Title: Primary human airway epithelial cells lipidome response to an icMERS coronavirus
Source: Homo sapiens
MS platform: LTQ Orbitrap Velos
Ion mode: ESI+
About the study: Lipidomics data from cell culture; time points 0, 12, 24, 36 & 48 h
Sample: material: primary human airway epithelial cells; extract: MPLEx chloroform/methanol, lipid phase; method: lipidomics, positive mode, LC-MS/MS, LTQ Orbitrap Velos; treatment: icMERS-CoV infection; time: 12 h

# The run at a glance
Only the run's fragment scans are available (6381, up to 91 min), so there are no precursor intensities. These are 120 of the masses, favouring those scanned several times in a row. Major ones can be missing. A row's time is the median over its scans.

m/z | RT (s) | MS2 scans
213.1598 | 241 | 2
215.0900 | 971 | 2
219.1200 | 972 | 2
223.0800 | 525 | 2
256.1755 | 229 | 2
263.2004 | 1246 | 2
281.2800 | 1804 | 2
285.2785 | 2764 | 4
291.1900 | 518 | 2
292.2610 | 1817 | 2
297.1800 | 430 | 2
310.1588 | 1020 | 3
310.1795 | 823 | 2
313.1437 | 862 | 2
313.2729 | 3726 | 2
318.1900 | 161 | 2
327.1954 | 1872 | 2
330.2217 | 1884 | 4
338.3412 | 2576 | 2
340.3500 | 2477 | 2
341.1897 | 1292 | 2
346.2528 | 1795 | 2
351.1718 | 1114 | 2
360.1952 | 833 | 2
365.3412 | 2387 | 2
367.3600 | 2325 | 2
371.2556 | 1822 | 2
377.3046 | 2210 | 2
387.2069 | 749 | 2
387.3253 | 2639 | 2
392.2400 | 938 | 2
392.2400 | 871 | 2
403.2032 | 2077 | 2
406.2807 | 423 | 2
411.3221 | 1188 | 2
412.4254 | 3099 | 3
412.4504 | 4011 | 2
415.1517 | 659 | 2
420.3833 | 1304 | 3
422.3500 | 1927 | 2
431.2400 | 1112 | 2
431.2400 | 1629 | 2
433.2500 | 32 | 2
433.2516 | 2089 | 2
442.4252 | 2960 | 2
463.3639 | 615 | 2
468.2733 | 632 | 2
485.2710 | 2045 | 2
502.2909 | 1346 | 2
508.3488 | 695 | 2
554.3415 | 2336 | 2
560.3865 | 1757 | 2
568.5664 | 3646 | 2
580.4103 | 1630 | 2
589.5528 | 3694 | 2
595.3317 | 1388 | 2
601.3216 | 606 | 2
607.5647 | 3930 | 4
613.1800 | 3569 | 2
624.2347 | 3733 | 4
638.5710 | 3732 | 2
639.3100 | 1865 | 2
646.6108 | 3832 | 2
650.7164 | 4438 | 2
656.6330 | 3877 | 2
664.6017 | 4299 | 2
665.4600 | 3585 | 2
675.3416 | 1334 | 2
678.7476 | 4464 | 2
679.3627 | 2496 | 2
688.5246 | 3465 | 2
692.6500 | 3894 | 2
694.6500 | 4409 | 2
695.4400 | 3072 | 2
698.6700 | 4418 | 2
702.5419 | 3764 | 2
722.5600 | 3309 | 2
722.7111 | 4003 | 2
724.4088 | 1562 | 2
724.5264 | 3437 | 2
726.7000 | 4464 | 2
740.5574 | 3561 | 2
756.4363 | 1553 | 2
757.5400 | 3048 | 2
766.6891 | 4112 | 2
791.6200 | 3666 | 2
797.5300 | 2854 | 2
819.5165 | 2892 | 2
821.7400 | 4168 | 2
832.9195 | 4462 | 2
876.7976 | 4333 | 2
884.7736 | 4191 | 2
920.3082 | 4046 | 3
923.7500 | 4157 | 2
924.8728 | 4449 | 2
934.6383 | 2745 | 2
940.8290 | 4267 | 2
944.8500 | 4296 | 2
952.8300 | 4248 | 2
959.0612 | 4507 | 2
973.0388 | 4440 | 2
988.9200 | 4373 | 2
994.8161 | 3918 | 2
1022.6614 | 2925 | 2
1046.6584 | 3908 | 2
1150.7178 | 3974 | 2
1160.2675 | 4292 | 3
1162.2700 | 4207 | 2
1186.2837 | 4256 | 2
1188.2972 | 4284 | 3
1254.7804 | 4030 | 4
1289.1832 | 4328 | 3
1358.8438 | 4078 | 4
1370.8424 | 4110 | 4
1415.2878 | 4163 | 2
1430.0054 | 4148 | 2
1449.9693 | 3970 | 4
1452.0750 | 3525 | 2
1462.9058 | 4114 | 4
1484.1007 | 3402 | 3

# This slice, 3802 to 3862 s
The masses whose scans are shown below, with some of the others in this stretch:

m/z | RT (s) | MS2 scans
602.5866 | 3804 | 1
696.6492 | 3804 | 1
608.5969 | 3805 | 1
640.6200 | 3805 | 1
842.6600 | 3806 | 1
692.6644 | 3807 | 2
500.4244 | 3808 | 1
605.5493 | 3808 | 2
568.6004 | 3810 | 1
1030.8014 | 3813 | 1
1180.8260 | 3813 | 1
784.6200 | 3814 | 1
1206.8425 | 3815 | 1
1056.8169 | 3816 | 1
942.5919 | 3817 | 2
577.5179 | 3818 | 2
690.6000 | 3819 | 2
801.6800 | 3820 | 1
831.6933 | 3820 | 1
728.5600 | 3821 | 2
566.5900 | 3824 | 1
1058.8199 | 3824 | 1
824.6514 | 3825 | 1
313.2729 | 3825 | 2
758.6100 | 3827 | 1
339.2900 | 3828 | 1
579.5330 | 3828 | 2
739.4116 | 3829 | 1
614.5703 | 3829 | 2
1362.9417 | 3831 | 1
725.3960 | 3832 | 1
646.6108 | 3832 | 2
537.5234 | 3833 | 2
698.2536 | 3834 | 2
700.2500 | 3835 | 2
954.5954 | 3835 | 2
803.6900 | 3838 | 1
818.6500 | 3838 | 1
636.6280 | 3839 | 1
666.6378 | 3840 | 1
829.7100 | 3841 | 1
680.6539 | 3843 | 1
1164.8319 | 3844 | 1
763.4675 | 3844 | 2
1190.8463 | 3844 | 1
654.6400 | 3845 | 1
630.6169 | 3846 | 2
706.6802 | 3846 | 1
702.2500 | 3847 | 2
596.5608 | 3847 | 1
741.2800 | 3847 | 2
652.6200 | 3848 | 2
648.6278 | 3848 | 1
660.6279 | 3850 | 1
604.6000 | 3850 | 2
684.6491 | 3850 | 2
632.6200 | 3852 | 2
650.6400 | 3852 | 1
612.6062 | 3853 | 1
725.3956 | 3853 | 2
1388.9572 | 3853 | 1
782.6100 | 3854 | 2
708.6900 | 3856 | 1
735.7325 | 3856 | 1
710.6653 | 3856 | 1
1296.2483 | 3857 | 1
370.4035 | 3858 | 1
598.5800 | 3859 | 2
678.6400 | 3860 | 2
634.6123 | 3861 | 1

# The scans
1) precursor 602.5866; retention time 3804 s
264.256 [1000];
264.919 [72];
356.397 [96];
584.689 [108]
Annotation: Tentative composition C40H76NO2+. A better scan would help confirm this. Some main peaks are unassigned, so the spectrum may be mixed.

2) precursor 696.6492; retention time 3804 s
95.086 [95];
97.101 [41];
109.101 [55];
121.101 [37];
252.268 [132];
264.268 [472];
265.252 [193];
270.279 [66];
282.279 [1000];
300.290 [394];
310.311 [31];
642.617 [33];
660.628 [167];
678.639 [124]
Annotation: Likely formula C43H85NO5 ([M+H]+, ion C43H86NO5+). Confidence 0.98. Likely class: Sphingolipids.
Annotated peaks:
678.639 C43H84NO4+ loss of H2O
660.628 C43H82NO3+ loss of 2 H2O
300.290 C18H38NO2+
282.279 C18H36NO+
270.279 C17H36NO+
265.252 C18H33O+
264.268 C18H34N+
252.268 C17H34N+
109.101 C8H13+
97.101 C7H13+
95.086 C7H11+

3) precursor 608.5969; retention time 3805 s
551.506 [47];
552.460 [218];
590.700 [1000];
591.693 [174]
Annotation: Tentative composition C39H78NO3+.

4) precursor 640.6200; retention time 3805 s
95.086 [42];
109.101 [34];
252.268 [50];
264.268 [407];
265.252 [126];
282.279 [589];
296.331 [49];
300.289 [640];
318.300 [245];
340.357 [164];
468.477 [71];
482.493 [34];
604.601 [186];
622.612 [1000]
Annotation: Likely the lipid Cer 40:0;O3 (C40H81NO4, [M+H]+). Confidence 0.79.
Annotated peaks:
622.612 C40H80NO3+ loss of H2O
604.601 C40H78NO2+ loss of 2 H2O
468.477 C30H62NO2+ loss of C10H20O2
340.357 C22H46NO+
318.300 C18H40NO3+
300.289 C18H38NO2+
296.331 C20H42N+
282.279 C18H36NO+
265.252 C18H33O+
264.268 C18H34N+
252.268 C17H34N+
95.086 C7H11+

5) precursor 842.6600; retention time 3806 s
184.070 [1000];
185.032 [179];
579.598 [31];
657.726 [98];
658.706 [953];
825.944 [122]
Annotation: Ion formula C48H93NO8P+; adduct and structure open.

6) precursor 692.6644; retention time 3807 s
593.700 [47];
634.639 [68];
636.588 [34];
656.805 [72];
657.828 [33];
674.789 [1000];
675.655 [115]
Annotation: Reads as inorganic or metal-containing ion. Confidence 0.65.

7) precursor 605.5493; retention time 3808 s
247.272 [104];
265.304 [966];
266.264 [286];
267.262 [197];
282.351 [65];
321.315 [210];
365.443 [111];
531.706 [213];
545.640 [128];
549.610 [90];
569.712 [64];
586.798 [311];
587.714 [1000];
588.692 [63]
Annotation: Tentative composition C39H73O4+.

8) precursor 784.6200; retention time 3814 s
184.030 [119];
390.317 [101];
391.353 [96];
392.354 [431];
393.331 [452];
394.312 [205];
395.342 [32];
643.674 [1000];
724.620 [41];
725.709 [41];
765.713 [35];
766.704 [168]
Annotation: Tentative composition C45H87NO7P+.

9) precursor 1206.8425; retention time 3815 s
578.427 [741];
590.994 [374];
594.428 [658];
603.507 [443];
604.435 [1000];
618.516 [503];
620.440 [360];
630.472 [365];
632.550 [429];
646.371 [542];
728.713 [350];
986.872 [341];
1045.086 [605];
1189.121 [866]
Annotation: Tentative composition C61H112N11O13+.

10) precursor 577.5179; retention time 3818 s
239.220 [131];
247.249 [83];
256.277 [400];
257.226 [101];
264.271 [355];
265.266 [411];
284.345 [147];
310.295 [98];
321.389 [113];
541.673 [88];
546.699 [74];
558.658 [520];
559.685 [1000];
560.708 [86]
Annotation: Ion formula C37H69O4+; adduct and structure open. A better scan would help confirm this.

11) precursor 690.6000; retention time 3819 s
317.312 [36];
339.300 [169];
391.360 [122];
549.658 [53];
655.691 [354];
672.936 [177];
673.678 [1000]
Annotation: Reads as inorganic or metal-containing ion. Confidence 0.80.

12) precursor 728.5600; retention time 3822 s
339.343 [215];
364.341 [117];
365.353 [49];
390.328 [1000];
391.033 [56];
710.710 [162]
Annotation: Tentative composition C41H79NO7P+. A better scan would help confirm this. Confidence 0.67.

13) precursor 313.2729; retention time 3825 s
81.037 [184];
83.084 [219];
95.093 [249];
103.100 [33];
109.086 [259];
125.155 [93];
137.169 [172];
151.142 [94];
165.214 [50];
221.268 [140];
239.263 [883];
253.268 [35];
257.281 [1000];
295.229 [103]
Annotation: Ion formula C19H37O3+; adduct and structure open. A better scan would help confirm this.

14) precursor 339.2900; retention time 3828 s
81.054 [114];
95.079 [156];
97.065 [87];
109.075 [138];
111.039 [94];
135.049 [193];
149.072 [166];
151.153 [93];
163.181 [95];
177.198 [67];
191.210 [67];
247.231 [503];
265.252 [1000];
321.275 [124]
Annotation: Likely formula C21H38O3 ([M+H]+, ion C21H39O3+).

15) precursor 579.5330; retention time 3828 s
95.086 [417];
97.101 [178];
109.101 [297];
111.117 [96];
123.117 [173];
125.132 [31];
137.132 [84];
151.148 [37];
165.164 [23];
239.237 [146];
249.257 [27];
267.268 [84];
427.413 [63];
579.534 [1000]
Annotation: Tentative composition C37H71O4+.
Annotated peaks:
579.534 C37H71O4+ precursor
427.413 C27H55O3+ loss of C10H16O
267.268 C18H35O+
249.257 C18H33+
239.237 C16H31O+
165.164 C12H21+
151.148 C11H19+
137.132 C10H17+
125.132 C9H17+
123.117 C9H15+
111.117 C8H15+
109.101 C8H13+
97.101 C7H13+
95.086 C7H11+

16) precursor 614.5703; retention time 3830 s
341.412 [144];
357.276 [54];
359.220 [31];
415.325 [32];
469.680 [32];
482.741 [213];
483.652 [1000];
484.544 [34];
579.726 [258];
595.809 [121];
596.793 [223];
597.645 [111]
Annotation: Reads as inorganic or metal-containing ion. Confidence 0.65.

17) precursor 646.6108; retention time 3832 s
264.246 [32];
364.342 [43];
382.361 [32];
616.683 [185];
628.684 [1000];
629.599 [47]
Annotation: Ion formula C42H80NO3+; adduct and structure open. A better scan would help confirm this. Some main peaks are unassigned, so the spectrum may be mixed.

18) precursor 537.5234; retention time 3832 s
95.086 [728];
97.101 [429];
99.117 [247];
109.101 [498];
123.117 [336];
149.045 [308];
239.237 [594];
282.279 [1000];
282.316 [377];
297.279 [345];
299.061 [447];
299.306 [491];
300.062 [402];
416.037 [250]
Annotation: Fragments with one fitting formula: 123.117 C9H15+, 109.101 C8H13+, 99.117 C7H15+, 97.101 C7H13+, 95.086 C7H11+.

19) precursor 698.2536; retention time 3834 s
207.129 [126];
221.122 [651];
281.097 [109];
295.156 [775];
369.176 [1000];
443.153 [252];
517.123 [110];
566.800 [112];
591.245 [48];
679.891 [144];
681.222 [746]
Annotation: Reads as siloxane background ion. A better scan would help confirm this. Confidence 0.93.

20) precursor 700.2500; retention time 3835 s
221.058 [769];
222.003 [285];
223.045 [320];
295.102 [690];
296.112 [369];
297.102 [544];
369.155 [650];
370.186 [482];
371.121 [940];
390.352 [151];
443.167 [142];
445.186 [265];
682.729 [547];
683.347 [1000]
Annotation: Reads as siloxane background ion. A better scan would help confirm this. Confidence 0.93.

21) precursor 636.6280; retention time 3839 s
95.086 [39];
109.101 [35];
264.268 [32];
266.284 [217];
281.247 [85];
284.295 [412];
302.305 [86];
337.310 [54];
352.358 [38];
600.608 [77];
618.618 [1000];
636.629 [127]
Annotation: A weak lead: Cer 41:1;O2, C41H81NO3, [M+H]+. Confidence 0.54.
Annotated peaks:
636.629 C41H82NO3+ precursor
618.618 C41H80NO2+ loss of H2O
600.608 C41H78NO+ loss of 2 H2O
337.310 C22H41O2+
302.305 C18H40NO2+
284.295 C18H38NO+
281.247 C18H33O2+
266.284 C18H36N+

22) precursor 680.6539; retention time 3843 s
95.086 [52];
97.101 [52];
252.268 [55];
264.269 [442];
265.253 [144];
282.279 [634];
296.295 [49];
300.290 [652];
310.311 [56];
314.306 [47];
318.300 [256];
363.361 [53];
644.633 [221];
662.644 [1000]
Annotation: A weak lead: Cer 43:1;O3, C43H85NO4, [M+H]+. Confidence 0.53.
Annotated peaks:
662.644 C43H84NO3+ loss of H2O
644.633 C43H82NO2+ loss of 2 H2O
363.361 C25H47O+
318.300 C18H40NO3+
314.306 C19H40NO2+
310.311 C20H40NO+
300.290 C18H38NO2+
296.295 C19H38NO+
282.279 C18H36NO+
265.253 C18H33O+
264.269 C18H34N+
252.268 C17H34N+
97.101 C7H13+
95.086 C7H11+

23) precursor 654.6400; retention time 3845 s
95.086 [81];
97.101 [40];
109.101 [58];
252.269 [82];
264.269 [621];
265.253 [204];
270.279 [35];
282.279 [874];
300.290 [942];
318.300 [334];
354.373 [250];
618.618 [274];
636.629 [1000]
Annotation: Likely the lipid Cer 41:0;O3 (C41H83NO4, [M+H]+). Confidence 0.78.
Annotated peaks:
636.629 C41H82NO3+ loss of H2O
618.618 C41H80NO2+ loss of 2 H2O
354.373 C23H48NO+
318.300 C18H40NO3+
300.290 C18H38NO2+
282.279 C18H36NO+
265.253 C18H33O+
264.269 C18H34N+
252.269 C17H34N+
109.101 C8H13+
95.086 C7H11+

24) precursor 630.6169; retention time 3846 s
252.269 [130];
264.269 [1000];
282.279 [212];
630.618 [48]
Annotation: Ion formula C42H80NO2+; adduct and structure open. Confidence 1.00. Likely class: Sphingolipids.
Annotated peaks:
630.618 C42H80NO2+ precursor
282.279 C18H36NO+
264.269 C18H34N+
252.269 C17H34N+

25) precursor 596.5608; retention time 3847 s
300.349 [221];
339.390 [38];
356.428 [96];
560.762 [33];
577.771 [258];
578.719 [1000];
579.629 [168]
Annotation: Tentative composition C37H74NO4+. A better scan would help confirm this.

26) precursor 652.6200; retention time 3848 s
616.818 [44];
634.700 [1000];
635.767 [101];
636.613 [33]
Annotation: Reads as inorganic or metal-containing ion. Confidence 0.65.

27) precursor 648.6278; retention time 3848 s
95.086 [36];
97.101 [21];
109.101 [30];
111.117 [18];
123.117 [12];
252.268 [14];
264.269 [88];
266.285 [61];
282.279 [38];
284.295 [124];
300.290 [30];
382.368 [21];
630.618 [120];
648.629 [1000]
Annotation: ceramide; Cer 18:1;O2/24:1; C42H81NO3; [M+H]+.
Annotated peaks:
648.629 C42H82NO3+ precursor
630.618 C42H80NO2+ loss of H2O
382.368 C24H48NO2+
300.290 C18H38NO2+
284.295 C18H38NO+
282.279 C18H36NO+
266.285 C18H36N+
264.269 C18H34N+
252.268 C17H34N+
123.117 C9H15+
111.117 C8H15+
109.101 C8H13+
97.101 C7H13+
95.086 C7H11+

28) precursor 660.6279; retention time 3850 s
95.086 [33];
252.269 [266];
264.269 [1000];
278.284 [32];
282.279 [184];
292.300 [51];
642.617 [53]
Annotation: The fragments point to ceramide: Cer 18:1;O2/25:2, C43H81NO3, [M+H]+.
Annotated peaks:
642.617 C43H80NO2+ loss of H2O
292.300 C20H38N+
282.279 C18H36NO+
264.269 C18H34N+
252.269 C17H34N+

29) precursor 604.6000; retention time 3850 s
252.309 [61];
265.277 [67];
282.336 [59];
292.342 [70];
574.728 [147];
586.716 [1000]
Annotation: Ion formula C40H78NO2+; adduct and structure open. A better scan would help confirm this. Some main peaks are unassigned, so the spectrum may be mixed.

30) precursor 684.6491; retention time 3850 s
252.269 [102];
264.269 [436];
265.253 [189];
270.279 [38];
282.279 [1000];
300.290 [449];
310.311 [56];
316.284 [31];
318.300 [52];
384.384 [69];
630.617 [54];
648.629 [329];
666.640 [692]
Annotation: Likely formula C42H85NO5 ([M+H]+, ion C42H86NO5+). Confidence 0.99.
Annotated peaks:
666.640 C42H84NO4+ loss of H2O
648.629 C42H82NO3+ loss of 2 H2O
630.617 C42H80NO2+ loss of 3 H2O
384.384 C24H50NO2+
318.300 C18H40NO3+
310.311 C20H40NO+
300.290 C18H38NO2+
282.279 C18H36NO+
265.253 C18H33O+
264.269 C18H34N+
252.269 C17H34N+

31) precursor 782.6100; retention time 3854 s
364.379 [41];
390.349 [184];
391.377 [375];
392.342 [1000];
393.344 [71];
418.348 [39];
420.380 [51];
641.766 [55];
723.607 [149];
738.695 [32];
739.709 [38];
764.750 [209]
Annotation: Ion formula C45H85NO7P+; adduct and structure open. Confidence 0.97. Likely class: Glycerophospholipids. A better scan would help confirm this.
Annotated peaks:
723.607 C44H84O5P+ loss of CHNO2

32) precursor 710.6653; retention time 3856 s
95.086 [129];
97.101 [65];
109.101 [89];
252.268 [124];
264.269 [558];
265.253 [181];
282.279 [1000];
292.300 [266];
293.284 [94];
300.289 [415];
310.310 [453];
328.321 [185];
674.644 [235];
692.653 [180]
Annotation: Ion formula C44H88NO5+; adduct and structure open. Confidence 1.00. Likely class: Sphingolipids.
Annotated peaks:
692.653 C44H86NO4+ loss of H2O
674.644 C44H84NO3+ loss of 2 H2O
328.321 C20H42NO2+
310.310 C20H40NO+
300.289 C18H38NO2+
293.284 C20H37O+
292.300 C20H38N+
282.279 C18H36NO+
265.253 C18H33O+
264.269 C18H34N+
252.268 C17H34N+
109.101 C8H13+
97.101 C7H13+
95.086 C7H11+

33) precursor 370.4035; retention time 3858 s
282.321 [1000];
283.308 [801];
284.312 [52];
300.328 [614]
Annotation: Tentative composition C24H52NO+. A better scan would help confirm this.

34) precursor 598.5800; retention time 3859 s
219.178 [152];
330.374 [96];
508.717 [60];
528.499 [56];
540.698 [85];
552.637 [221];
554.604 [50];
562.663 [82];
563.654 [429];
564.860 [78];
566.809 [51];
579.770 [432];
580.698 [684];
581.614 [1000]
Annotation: Reads as inorganic or metal-containing ion. Confidence 0.65.

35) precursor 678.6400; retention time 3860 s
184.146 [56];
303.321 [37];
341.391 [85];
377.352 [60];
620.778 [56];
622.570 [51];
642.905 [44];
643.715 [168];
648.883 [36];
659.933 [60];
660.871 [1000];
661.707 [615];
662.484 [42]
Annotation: Reads as inorganic or metal-containing ion. Confidence 0.65.

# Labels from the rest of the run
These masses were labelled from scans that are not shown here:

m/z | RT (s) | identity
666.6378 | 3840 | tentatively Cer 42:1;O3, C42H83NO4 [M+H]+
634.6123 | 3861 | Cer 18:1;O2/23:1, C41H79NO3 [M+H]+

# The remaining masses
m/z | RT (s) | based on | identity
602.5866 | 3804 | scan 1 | tentatively C40H76NO2+ (the spectrum may be mixed)
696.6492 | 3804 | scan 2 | probably C43H85NO5 [M+H]+
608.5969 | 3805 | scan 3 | tentatively C39H78NO3+
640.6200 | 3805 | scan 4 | likely Cer 40:0;O3, C40H81NO4 [M+H]+
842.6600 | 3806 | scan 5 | probably C48H93NO8P+
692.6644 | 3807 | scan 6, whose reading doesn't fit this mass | unlabelled
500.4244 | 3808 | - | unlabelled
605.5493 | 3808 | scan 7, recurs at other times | tentatively C39H73O4+ (perhaps background, or a peak's tail)
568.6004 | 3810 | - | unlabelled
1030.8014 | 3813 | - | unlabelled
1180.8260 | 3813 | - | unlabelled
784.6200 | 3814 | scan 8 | tentatively C45H87NO7P+
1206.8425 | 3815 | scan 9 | tentatively C61H112N11O13+
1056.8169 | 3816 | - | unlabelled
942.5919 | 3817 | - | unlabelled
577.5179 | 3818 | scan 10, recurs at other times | probably C37H69O4+ (perhaps background, or a peak's tail)
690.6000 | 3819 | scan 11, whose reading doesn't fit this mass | unlabelled
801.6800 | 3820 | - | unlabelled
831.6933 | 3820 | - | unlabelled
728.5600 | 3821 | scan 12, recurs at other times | tentatively C41H79NO7P+ (perhaps background, or a peak's tail)
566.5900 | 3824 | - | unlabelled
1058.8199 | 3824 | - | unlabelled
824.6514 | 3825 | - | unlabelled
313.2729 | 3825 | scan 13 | probably C19H37O3+
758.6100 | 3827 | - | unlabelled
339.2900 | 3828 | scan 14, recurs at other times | probably C21H38O3 [M+H]+ (perhaps background, or a peak's tail)
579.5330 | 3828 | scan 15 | tentatively C37H71O4+
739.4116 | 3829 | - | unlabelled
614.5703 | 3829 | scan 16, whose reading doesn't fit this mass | unlabelled
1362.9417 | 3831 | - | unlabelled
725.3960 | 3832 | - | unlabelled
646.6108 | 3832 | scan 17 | probably C42H80NO3+ (the spectrum may be mixed)
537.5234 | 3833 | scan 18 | unlabelled
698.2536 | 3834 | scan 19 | probably a siloxane background ion
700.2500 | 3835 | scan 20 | probably a siloxane background ion
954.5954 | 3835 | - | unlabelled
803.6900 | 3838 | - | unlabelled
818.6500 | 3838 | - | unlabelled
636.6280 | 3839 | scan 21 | tentatively Cer 41:1;O2, C41H81NO3 [M+H]+
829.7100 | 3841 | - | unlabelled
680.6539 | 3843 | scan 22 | tentatively Cer 43:1;O3, C43H85NO4 [M+H]+
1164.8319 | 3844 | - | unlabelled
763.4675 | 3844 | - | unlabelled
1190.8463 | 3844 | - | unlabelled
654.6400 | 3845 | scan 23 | likely Cer 41:0;O3, C41H83NO4 [M+H]+
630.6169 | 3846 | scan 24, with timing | probably [M+H-H2O]+ of the molecule that gives 648.6278 (Cer 18:1;O2/24:1)
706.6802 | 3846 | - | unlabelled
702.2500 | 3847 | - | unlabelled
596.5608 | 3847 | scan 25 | tentatively C37H74NO4+
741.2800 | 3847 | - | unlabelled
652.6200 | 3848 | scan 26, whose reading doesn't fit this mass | unlabelled
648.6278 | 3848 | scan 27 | Cer 18:1;O2/24:1, C42H81NO3 [M+H]+
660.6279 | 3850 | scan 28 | Cer 18:1;O2/25:2, C43H81NO3 [M+H]+
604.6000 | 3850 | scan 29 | probably C40H78NO2+ (the spectrum may be mixed)
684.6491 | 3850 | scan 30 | probably C42H85NO5 [M+H]+
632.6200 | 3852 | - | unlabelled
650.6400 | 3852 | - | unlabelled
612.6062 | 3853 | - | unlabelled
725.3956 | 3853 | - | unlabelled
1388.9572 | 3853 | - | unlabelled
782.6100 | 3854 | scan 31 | probably C45H85NO7P+
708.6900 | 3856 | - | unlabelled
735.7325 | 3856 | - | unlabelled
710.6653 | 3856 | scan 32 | C44H88NO5+
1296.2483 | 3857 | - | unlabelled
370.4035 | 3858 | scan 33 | tentatively C24H52NO+
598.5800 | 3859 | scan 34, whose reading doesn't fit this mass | unlabelled
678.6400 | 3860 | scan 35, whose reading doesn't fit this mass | unlabelled

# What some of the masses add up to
- At 3848 s, 2 masses probably come from one molecule, Cer 18:1;O2/24:1 (C42H81NO3): 648.6278 [M+H]+ and 630.6169 [M+H-H2O]+.